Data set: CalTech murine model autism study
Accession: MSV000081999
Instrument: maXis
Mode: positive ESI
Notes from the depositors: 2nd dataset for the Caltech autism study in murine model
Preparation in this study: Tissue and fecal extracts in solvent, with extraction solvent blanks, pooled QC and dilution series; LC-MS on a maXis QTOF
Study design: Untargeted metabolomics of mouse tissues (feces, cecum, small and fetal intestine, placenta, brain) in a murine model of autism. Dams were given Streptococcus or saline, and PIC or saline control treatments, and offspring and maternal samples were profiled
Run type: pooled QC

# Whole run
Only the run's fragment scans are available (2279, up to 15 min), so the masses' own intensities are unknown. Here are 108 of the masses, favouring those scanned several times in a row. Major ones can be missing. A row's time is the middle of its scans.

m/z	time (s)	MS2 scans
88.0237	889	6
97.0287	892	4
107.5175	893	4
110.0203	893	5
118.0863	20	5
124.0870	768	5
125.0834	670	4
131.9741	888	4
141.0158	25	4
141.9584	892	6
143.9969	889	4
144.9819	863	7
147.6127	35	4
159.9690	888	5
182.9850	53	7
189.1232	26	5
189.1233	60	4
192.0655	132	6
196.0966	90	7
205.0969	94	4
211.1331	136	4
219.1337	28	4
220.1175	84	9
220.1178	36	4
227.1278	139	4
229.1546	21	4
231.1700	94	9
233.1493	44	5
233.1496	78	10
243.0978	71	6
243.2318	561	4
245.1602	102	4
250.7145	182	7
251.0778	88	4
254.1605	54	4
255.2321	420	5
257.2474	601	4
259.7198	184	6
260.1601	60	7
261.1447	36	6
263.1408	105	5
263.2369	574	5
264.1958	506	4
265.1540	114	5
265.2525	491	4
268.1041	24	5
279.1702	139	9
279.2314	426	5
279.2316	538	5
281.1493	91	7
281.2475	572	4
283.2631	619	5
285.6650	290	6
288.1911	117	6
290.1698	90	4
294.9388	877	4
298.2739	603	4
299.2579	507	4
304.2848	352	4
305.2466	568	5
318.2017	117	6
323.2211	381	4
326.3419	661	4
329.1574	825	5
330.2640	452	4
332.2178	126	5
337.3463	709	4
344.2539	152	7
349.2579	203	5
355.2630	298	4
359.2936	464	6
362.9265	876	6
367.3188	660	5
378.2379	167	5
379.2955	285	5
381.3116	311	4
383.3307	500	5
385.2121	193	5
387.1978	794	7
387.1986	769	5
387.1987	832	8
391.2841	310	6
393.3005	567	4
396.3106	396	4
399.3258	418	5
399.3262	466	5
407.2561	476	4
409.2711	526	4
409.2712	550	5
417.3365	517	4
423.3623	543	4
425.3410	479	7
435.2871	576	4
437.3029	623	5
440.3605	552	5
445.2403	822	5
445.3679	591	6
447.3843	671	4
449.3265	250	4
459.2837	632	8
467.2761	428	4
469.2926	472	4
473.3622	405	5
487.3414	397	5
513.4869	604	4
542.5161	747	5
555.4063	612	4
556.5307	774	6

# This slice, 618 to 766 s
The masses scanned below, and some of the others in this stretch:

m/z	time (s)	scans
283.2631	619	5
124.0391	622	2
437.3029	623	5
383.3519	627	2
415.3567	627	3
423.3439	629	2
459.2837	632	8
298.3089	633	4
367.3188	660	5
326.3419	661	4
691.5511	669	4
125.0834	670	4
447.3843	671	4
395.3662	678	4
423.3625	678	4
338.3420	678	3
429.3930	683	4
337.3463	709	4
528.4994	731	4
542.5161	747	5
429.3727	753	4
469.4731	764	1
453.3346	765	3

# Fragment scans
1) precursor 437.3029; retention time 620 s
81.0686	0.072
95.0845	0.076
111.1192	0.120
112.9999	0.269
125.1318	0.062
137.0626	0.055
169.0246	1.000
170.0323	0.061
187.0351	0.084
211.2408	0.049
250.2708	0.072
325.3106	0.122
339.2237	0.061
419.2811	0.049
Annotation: Best ion formula, uncertain: C22H46O6P+.

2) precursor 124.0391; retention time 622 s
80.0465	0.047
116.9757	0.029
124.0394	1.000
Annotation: Ion formula C6H6NO2+; adduct and structure open. A better scan would help confirm this.

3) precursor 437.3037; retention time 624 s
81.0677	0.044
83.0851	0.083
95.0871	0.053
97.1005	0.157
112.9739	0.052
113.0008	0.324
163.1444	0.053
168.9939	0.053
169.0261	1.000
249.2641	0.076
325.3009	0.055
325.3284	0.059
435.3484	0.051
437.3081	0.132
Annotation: Small ions: 163.1444 C7H19N2O2+, 97.1005 C7H13+, 83.0851 C6H11+. No confident formula. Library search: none.

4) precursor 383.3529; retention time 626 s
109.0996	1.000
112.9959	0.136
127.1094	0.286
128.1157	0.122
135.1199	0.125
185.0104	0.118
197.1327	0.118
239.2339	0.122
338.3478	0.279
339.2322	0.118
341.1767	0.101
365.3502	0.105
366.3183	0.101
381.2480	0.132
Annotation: Ion formula C24H47O3+; adduct and structure open. A better scan would help confirm this. Much of the strong signal is not assigned to this ion.

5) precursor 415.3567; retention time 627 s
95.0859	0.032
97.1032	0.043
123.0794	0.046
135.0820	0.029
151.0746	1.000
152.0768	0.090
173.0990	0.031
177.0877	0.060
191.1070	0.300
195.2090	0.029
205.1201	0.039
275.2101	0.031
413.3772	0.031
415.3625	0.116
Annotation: Best ion formula, uncertain: C28H47O2+. A better scan would help confirm this. (p = 0.81).
Annotated peaks: m/z 191.1070 C12H15O2+; m/z 151.0746 C9H11O2+
Ranked candidates for C28H46O2 [M+H]+: 0.14 CC(C)=CCCC(C)CCCC(C)CCCC1(C)CCc2cc(O)c(C)c(C)c2O1; 0.08 CC(=CCCC(C)CCCC1(C)CCc2cc(O)c(C)c(C)c2O1)CCCC(C)C; 0.06 CC(=CCCC(C)CCCC1(C)CCc2c(C)c(O)cc(C)c2O1)CCCC(C)C; 0.06 CC(=CCCC1(C)CCc2cc(O)c(C)c(C)c2O1)CCCC(C)CCCC(C)C; 0.04 CC(C)=CCCC(C)CCCC(C)CCCC1(C)CCc2c(C)c(O)cc(C)c2O1; 0.62 not listed

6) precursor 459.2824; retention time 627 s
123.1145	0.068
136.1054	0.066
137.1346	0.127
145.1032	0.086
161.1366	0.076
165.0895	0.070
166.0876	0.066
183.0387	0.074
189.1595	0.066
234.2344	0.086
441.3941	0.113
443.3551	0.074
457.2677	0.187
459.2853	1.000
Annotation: No confident formula. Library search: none.

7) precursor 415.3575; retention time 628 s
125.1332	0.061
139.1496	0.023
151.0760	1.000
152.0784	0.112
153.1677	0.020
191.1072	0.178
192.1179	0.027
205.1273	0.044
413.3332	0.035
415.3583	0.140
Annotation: Best ion formula, uncertain: C28H47O2+. (p = 0.87).
Annotated peaks: m/z 415.3583 C28H47O2+ precursor; m/z 191.1072 C12H15O2+; m/z 151.0760 C9H11O2+; m/z 125.1332 C9H17+
Ranked candidates for C28H46O2 [M+H]+: 0.28 CC(C)=CCCC(C)CCCC(C)CCCC1(C)CCc2cc(O)c(C)c(C)c2O1; 0.13 CC(C)=CCCC(C)CCCC(C)CCCC1(C)CCc2c(C)c(O)cc(C)c2O1; 0.59 not listed

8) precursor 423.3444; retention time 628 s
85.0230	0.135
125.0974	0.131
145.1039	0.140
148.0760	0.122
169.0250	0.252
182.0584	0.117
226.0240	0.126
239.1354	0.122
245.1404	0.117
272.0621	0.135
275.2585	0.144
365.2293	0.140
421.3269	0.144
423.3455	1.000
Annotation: Best ion formula, uncertain: C24H48NaO4+. This ion alone may not settle the call.

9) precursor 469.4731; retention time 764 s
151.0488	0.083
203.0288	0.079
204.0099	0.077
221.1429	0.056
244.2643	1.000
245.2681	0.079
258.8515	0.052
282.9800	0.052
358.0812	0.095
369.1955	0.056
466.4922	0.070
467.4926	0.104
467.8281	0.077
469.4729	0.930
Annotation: Best ion formula, uncertain: C29H61N2O2+. (p = 0.60).
Annotated peaks: m/z 469.4729 C29H61N2O2+ precursor; m/z 244.2643 C15H34NO+

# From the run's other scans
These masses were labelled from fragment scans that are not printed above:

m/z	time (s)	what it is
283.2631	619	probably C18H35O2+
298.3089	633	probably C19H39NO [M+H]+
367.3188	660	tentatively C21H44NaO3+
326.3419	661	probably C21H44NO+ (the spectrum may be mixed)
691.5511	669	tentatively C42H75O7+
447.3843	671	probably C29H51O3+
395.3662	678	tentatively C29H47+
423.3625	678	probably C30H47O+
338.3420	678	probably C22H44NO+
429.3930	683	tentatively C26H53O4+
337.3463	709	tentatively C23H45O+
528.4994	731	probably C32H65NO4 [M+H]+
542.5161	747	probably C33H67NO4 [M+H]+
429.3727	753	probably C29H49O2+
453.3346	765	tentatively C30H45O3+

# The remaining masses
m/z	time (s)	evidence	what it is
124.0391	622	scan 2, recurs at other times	probably C6H6NO2+ (perhaps background, or a peak's tail)
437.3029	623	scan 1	tentatively C22H46O6P+
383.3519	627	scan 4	probably C24H47O3+ (the spectrum may be mixed)
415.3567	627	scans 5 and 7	tentatively C28H47O2+
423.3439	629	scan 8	tentatively C24H48NaO4+
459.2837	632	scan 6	unknown
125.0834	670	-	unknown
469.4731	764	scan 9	tentatively C29H61N2O2+